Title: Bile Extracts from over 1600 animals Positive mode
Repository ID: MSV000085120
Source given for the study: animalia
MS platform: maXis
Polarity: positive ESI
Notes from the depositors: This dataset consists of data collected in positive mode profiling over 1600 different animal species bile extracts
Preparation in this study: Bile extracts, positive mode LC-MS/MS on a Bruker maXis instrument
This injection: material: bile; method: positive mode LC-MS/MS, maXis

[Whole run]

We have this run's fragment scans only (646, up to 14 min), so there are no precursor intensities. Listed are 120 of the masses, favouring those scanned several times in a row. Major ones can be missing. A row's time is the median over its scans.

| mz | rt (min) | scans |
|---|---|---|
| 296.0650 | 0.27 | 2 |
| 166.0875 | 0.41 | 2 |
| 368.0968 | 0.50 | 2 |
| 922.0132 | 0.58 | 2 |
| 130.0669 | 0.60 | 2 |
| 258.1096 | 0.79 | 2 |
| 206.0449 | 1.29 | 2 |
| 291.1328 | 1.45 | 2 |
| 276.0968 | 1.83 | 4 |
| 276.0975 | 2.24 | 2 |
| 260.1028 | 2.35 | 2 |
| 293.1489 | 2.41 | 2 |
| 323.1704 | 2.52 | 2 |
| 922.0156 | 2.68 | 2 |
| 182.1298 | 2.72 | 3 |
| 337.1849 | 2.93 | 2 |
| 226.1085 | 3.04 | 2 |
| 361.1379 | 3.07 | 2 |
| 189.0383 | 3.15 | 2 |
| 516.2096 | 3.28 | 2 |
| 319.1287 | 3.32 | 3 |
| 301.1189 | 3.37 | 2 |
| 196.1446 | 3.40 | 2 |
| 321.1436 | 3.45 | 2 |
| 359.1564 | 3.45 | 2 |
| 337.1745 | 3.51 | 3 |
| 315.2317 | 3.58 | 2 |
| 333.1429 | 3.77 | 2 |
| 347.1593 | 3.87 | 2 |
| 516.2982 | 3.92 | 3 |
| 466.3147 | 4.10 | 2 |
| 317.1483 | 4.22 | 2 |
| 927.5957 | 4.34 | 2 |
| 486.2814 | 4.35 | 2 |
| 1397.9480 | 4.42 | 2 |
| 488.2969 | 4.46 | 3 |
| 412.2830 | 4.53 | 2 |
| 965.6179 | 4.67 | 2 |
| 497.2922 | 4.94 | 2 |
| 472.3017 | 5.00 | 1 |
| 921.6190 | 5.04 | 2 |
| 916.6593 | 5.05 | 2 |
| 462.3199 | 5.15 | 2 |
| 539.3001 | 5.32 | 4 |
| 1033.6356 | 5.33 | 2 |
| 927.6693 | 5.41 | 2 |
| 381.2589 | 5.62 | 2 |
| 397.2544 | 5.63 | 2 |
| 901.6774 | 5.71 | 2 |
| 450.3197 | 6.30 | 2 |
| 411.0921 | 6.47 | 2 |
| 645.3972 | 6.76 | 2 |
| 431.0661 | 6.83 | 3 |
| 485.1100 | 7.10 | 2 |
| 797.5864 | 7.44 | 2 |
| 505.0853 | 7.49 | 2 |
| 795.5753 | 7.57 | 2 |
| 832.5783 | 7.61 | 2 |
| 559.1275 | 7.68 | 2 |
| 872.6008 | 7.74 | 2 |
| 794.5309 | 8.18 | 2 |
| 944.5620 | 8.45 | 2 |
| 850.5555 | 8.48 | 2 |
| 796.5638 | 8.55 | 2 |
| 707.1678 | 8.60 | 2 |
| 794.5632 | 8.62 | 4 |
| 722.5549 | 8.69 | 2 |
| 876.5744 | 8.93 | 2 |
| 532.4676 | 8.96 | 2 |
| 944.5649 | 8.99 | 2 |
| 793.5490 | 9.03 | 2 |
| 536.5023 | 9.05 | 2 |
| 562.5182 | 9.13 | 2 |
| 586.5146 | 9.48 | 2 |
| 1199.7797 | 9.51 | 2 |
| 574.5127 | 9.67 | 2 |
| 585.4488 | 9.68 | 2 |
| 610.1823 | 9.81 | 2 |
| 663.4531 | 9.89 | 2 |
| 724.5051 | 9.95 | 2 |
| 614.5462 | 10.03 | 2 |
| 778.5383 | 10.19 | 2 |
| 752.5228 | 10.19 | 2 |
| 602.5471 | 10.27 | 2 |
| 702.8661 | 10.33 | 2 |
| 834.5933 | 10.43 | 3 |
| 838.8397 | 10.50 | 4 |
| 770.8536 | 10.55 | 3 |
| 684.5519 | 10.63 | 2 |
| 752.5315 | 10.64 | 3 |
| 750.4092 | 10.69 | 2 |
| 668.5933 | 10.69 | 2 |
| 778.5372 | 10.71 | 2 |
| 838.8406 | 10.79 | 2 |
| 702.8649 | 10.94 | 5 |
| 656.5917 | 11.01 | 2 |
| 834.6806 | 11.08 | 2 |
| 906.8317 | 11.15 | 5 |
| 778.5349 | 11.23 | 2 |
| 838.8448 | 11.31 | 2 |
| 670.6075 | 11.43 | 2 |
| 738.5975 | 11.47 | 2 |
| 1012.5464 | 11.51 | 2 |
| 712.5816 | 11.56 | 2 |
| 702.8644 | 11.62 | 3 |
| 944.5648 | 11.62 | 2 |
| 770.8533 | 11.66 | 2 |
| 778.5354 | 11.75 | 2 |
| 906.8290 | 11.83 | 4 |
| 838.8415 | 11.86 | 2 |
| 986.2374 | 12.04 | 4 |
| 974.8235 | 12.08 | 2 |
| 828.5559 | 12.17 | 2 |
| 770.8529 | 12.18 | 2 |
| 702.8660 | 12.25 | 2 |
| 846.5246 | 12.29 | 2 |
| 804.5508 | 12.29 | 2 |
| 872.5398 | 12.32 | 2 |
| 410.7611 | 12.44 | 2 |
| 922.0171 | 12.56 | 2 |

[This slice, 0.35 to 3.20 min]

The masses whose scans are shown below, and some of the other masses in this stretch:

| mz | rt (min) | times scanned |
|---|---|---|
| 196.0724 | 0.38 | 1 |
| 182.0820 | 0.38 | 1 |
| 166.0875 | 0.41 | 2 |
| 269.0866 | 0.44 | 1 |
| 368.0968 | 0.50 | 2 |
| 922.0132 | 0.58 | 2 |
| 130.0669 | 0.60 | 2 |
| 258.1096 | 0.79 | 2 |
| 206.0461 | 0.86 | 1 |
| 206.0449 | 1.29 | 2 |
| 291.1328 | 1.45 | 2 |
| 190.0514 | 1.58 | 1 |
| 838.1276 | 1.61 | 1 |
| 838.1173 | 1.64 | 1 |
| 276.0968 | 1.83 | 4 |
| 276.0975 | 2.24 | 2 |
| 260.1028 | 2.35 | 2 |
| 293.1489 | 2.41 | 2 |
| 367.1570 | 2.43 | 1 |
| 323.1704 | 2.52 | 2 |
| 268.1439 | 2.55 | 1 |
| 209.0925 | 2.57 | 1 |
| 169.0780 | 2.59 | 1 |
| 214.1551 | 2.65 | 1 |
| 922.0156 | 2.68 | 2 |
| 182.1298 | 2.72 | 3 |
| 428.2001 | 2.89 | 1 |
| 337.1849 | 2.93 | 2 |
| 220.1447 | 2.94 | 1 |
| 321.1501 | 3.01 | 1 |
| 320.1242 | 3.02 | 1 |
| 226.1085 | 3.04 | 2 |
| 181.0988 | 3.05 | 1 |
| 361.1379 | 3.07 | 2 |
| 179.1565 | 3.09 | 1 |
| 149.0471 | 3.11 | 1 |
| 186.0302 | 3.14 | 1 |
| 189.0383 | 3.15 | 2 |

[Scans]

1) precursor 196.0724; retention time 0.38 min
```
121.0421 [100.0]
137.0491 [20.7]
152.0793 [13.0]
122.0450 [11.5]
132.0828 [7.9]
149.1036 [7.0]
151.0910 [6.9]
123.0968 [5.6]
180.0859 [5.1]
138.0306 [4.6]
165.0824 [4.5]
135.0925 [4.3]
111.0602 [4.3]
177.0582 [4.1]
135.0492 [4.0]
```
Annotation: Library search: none. Ranked ion formulas (unconfirmed): C6H15NO4P+, score 0.11. Losses from the precursor: C2H5NO2 to 121.0421.

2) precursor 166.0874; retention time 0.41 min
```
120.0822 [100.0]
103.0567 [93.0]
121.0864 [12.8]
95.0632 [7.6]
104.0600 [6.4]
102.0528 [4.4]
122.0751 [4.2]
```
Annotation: Tentative composition C9H12NO2+. This scan alone may not settle the call. Some main peaks are unassigned, so the spectrum may be mixed.

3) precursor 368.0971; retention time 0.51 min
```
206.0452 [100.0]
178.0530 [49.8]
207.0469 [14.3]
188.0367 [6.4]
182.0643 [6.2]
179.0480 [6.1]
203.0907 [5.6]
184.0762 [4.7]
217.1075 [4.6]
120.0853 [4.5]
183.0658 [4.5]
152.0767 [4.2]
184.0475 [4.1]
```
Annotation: Likely formula C16H17NO9 ([M+H]+, ion C16H18NO9+). This scan alone may not settle the call. Confidence 0.92.
Assigned peaks:
206.0452 C10H8NO4+
184.0762 C12H10NO+
183.0658 C9H11O4+
179.0480 C13H7O+
Ranked candidates for C16H17NO9 [M+H]+:
Xanthurenate-8-O-glucoside, O=C(O)c1cc(O)c2cccc(OC3OC(CO)C(O)C(O)C3O)c2n1 0.15
something else 0.85

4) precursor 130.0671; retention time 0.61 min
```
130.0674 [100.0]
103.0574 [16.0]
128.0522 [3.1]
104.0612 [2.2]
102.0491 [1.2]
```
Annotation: Tentative composition C6H12NS+. This scan alone may not settle the call. Confidence 0.74.
Assigned peaks:
130.0674 C6H12NS+ (precursor)
103.0574 C5H11S+ (loss of HCN)

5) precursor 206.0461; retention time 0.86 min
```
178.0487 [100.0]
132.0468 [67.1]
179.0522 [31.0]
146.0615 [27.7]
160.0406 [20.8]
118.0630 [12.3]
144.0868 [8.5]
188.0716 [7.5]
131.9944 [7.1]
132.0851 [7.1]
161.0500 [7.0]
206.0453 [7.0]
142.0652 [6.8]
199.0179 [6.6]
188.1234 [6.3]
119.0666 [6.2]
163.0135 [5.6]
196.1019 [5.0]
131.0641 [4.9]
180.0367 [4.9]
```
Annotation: Tentative composition C10H8NO4+. This scan alone may not settle the call. Confidence 0.66.
Assigned peaks:
206.0453 C10H8NO4+ (precursor)
178.0487 C9H8NO3+ (loss of CO)
160.0406 C9H6NO2+ (loss of CH2O2)
Ranked candidates for C10H7NO4 [M+H]+:
xanthurenic acid, O=C(O)c1cc(O)c2cccc(O)c2n1 0.42
6-hydroxykynurenic acid, O=C(O)c1cc(=O)c2cc(O)ccc2[nH]1 0.03
something else 0.55

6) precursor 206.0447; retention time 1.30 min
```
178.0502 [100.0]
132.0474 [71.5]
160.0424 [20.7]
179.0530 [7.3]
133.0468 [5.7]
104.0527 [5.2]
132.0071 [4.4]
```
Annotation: Putatively xanthurenic acid (C10H7NO4, [M+H]+): O=C(O)c1cc(=O)c2cccc(O)c2[nH]1. Class: Organoheterocyclic compounds > Quinolines and derivatives.
Assigned peaks:
178.0502 C9H8NO3+ (loss of CO)

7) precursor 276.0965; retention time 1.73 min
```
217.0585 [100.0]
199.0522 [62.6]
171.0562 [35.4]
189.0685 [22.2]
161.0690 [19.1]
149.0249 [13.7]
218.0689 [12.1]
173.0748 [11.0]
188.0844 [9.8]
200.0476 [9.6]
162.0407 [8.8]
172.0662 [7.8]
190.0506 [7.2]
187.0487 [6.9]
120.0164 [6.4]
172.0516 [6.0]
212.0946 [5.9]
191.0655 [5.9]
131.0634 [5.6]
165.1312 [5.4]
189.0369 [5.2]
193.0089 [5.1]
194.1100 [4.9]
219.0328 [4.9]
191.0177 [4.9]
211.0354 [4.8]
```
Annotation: Likely formula C13H13N3O4 ([M+H]+, ion C13H14N3O4+).

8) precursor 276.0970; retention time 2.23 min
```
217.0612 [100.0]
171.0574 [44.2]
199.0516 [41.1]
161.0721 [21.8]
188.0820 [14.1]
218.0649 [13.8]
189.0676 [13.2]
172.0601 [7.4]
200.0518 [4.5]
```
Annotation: Likely formula C13H13N3O4 ([M+H]+, ion C13H14N3O4+). Confidence 0.97. Class: Carboxylic acids and derivatives.
Assigned peaks:
217.0612 C11H9N2O3+ (loss of C2H5NO)
199.0516 C11H7N2O2+ (loss of C2H7NO2)
189.0676 C10H9N2O2+ (loss of C3H5NO2)
188.0820 C10H10N3O+ (loss of C3H4O3)
161.0721 C9H9N2O+
Ranked candidates for C13H13N3O4 [M+H]+:
CC(=O)NC(Cc1nc2ccccc2[nH]c1=O)C(=O)O (in silico) 0.07
CC(=O)NC(Cc1c[nH]c2c1C=CC(=N)C2=O)C(=O)O (in silico) 0.03
something else 0.90

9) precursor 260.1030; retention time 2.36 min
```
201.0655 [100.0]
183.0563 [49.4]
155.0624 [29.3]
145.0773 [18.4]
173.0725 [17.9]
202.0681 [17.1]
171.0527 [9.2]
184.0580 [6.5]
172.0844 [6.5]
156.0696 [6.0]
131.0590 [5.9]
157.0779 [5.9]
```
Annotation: Likely formula C13H13N3O3 ([M+H]+, ion C13H14N3O3+). Confidence 0.98. Class: Carboxylic acids and derivatives.
Assigned peaks:
201.0655 C11H9N2O2+ (loss of C2H5NO)
183.0563 C11H7N2O+ (loss of C2H7NO2)
173.0725 C10H9N2O+ (loss of C3H5NO2)
145.0773 C9H9N2+
Ranked candidates for C13H13N3O3 [M+H]+:
2-acetamido-3-quinoxalin-2-ylpropanoic acid, CC(=O)NC(Cc1cnc2ccccc2n1)C(=O)O 0.09
CC(=O)NC(Cc1ncnc2ccccc12)C(=O)O (in silico) 0.04
something else 0.87

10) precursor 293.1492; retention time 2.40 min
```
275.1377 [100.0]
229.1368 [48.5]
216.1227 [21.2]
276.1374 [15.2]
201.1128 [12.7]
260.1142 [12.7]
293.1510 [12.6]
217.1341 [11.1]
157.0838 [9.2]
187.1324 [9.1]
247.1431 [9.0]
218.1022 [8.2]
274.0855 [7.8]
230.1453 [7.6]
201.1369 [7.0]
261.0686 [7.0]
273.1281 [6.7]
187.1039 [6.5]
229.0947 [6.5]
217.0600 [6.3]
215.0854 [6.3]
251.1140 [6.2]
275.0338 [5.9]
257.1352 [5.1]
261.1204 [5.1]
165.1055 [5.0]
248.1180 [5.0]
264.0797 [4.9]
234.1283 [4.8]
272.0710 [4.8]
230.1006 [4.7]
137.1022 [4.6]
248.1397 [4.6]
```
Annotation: Tentative composition C15H21N2O4+. Confidence 0.54.
Assigned peaks:
293.1510 C15H21N2O4+ (precursor)
275.1377 C15H19N2O3+ (loss of H2O)
247.1431 C14H19N2O2+ (loss of CH2O2)
217.1341 C13H17N2O+ (loss of C2H4O3)
216.1227 C10H18NO4+ (loss of C5H3N)
201.1128 C10H17O4+ (loss of C5H4N2)

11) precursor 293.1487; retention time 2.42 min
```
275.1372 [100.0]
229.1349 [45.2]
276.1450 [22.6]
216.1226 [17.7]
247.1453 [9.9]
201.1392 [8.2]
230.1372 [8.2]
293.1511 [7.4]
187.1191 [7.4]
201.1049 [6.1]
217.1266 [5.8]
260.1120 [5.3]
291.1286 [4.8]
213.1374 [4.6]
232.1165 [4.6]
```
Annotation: Likely formula C15H20N2O4 ([M+H]+, ion C15H21N2O4+). Confidence 0.80.
Assigned peaks:
293.1511 C15H21N2O4+ (precursor)
275.1372 C15H19N2O3+ (loss of H2O)
247.1453 C14H19N2O2+ (loss of CH2O2)
229.1349 C14H17N2O+ (loss of CH2O2 + H2O)
216.1226 C10H18NO4+ (loss of C5H3N)
213.1374 C14H17N2+ (loss of CH4O4)
201.1392 C13H17N2+ (loss of C2H4O4)

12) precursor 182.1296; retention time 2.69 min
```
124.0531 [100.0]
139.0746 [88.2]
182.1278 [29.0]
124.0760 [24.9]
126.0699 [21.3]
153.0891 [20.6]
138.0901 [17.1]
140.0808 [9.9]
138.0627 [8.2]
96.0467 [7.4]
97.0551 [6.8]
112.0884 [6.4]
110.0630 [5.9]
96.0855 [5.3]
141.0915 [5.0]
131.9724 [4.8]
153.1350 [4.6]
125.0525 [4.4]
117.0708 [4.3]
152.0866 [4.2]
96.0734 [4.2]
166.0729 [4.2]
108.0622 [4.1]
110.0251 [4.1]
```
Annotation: Likely formula C9H15N3O ([M+H]+, ion C9H16N3O+). This scan alone may not settle the call. Confidence 0.89.
Assigned peaks:
182.1278 C9H16N3O+ (precursor)
138.0901 C8H12NO+ (loss of CH4N2)
124.0760 C7H10NO+ (loss of C2H6N2)

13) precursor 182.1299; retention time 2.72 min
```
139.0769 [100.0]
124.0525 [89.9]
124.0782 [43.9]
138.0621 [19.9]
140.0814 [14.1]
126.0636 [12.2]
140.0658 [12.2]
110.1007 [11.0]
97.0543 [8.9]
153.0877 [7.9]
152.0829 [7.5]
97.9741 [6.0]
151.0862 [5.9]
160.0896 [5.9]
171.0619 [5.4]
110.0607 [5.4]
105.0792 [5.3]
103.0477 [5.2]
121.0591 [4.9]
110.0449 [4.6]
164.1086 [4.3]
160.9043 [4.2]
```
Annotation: The ion is C9H16N3O+. This scan alone may not settle the call. Some main peaks are unassigned, so the spectrum may be mixed.

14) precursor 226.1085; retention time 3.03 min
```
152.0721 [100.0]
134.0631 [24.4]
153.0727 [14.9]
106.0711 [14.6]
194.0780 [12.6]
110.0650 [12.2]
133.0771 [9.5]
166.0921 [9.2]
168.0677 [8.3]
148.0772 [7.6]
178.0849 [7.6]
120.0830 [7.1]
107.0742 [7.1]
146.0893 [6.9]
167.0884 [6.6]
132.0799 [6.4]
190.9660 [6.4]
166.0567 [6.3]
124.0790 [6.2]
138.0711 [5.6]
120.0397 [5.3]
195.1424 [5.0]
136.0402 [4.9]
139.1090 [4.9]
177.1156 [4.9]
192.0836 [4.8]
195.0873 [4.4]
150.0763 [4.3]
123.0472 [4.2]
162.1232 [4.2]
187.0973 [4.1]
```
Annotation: The ion is C11H16NO4+. This scan alone may not settle the call. Confidence 0.93.
Assigned peaks:
187.0973 C9H15O4+ (loss of C2HN)
178.0849 C10H12NO2+ (loss of CH4O2)
152.0721 C8H10NO2+ (loss of C3H6O2)
150.0763 C5H12NO4+ (loss of C6H4)
148.0772 C9H10NO+ (loss of C2H6O3)
136.0402 C7H6NO2+ (loss of C4H10O2)
132.0799 C9H10N+ (loss of C2H6O4)

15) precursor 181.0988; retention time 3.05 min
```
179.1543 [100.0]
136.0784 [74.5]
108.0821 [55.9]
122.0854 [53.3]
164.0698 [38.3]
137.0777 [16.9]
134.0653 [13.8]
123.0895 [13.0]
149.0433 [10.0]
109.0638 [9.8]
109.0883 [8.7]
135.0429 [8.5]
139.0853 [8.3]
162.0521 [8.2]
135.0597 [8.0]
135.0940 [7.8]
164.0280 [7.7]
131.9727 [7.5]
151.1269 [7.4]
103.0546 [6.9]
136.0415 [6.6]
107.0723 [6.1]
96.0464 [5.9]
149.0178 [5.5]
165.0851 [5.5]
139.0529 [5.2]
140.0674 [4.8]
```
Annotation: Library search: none. No formula scored well. Losses from the precursor: CH3NO to 136.0784. Low-mass fragments fit 108.0821 C7H10N+, 103.0546 C8H7+.

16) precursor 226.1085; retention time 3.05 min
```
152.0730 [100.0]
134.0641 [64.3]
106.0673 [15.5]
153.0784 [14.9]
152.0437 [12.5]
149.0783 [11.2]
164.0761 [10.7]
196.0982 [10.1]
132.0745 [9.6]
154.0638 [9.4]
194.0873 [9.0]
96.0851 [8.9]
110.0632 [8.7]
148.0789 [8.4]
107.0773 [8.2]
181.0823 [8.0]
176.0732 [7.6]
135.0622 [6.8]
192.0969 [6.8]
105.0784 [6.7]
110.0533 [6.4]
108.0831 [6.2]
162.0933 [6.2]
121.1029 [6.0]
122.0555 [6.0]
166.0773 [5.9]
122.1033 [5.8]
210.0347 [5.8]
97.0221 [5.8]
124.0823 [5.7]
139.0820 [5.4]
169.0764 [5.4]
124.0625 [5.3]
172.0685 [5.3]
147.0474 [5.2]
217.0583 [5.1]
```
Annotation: Tentative composition C11H16NO4+. Some main peaks are unassigned, so the spectrum may be mixed.

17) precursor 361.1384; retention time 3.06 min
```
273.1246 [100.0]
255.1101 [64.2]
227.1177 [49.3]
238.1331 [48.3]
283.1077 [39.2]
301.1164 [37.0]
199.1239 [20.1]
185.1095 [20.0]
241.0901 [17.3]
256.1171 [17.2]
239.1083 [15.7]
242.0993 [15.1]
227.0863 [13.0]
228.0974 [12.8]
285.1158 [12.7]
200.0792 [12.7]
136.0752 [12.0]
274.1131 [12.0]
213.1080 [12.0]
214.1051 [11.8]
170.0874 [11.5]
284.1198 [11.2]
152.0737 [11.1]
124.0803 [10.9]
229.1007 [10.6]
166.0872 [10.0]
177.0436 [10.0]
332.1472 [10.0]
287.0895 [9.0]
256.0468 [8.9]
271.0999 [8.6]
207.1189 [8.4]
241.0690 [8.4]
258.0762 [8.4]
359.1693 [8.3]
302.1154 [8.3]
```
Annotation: Likely formula C18H20N2O6 ([M+H]+, ion C18H21N2O6+). This scan alone may not settle the call. Confidence 0.80.
Assigned peaks:
301.1164 C16H17N2O4+ (loss of C2H4O2)
287.0895 C16H15O5+ (loss of C2H6N2O)
283.1077 C16H15N2O3+ (loss of C2H6O3)
273.1246 C15H17N2O3+ (loss of C3H4O3)
258.0762 C14H12NO4+
256.1171 C12H18NO5+
241.0690 C11H13O6+
239.1083 C16H15O2+
227.1177 C14H15N2O+
207.1189 C16H15+
199.1239 C13H15N2+
166.0872 C9H12NO2+
136.0752 C8H10NO+

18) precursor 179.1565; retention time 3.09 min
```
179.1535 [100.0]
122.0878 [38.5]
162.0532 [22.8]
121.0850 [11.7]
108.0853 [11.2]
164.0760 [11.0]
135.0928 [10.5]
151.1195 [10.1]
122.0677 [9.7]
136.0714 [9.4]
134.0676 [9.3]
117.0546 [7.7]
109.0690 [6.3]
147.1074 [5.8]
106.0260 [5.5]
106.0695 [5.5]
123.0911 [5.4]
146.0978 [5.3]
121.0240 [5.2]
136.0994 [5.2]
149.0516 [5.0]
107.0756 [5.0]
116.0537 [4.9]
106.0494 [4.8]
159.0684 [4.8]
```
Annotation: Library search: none. No formula scored well.

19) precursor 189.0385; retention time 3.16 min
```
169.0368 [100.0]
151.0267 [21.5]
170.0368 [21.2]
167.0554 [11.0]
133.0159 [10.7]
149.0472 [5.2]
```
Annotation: Tentative composition C6H6N4NaO2+. This ion alone may not settle the call. Some main peaks are unassigned, so the spectrum may be mixed.

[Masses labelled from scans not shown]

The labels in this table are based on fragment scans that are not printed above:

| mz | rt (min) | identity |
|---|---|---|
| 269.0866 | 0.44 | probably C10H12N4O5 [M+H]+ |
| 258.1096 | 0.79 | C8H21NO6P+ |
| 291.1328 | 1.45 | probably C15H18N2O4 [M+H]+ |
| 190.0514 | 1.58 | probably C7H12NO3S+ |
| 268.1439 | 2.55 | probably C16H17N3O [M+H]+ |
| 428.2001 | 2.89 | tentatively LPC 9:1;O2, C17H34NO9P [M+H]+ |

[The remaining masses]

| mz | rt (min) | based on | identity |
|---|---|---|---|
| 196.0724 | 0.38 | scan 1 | no label |
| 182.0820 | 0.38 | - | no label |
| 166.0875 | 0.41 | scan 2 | tentatively C9H12NO2+ (the spectrum may be mixed) |
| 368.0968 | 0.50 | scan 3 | probably C16H17NO9 [M+H]+ |
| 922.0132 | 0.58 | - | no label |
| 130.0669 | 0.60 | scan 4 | tentatively C6H12NS+ |
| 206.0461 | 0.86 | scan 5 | tentatively C10H8NO4+ |
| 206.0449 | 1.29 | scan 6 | putatively xanthurenic acid, C10H7NO4 [M+H]+ |
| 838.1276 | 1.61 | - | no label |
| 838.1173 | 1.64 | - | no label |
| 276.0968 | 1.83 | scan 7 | probably C13H13N3O4 [M+H]+ |
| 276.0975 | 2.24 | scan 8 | probably C13H13N3O4 [M+H]+ |
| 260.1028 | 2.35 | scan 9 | probably C13H13N3O3 [M+H]+ |
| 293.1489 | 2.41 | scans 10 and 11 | probably C15H20N2O4 [M+H]+ |
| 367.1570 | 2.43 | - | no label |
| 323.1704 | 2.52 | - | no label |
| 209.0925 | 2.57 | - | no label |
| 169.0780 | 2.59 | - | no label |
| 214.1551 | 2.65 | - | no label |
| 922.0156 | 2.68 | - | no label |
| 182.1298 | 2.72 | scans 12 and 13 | probably C9H15N3O [M+H]+ |
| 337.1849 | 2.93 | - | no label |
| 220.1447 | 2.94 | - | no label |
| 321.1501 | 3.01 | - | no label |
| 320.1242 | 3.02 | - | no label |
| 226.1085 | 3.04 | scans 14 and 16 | probably C11H16NO4+ |
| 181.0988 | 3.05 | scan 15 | no label |
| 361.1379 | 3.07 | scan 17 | probably C18H20N2O6 [M+H]+ |
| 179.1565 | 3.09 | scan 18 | no label |
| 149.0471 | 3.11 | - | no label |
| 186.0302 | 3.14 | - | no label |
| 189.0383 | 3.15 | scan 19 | tentatively C6H6N4NaO2+ (the spectrum may be mixed) |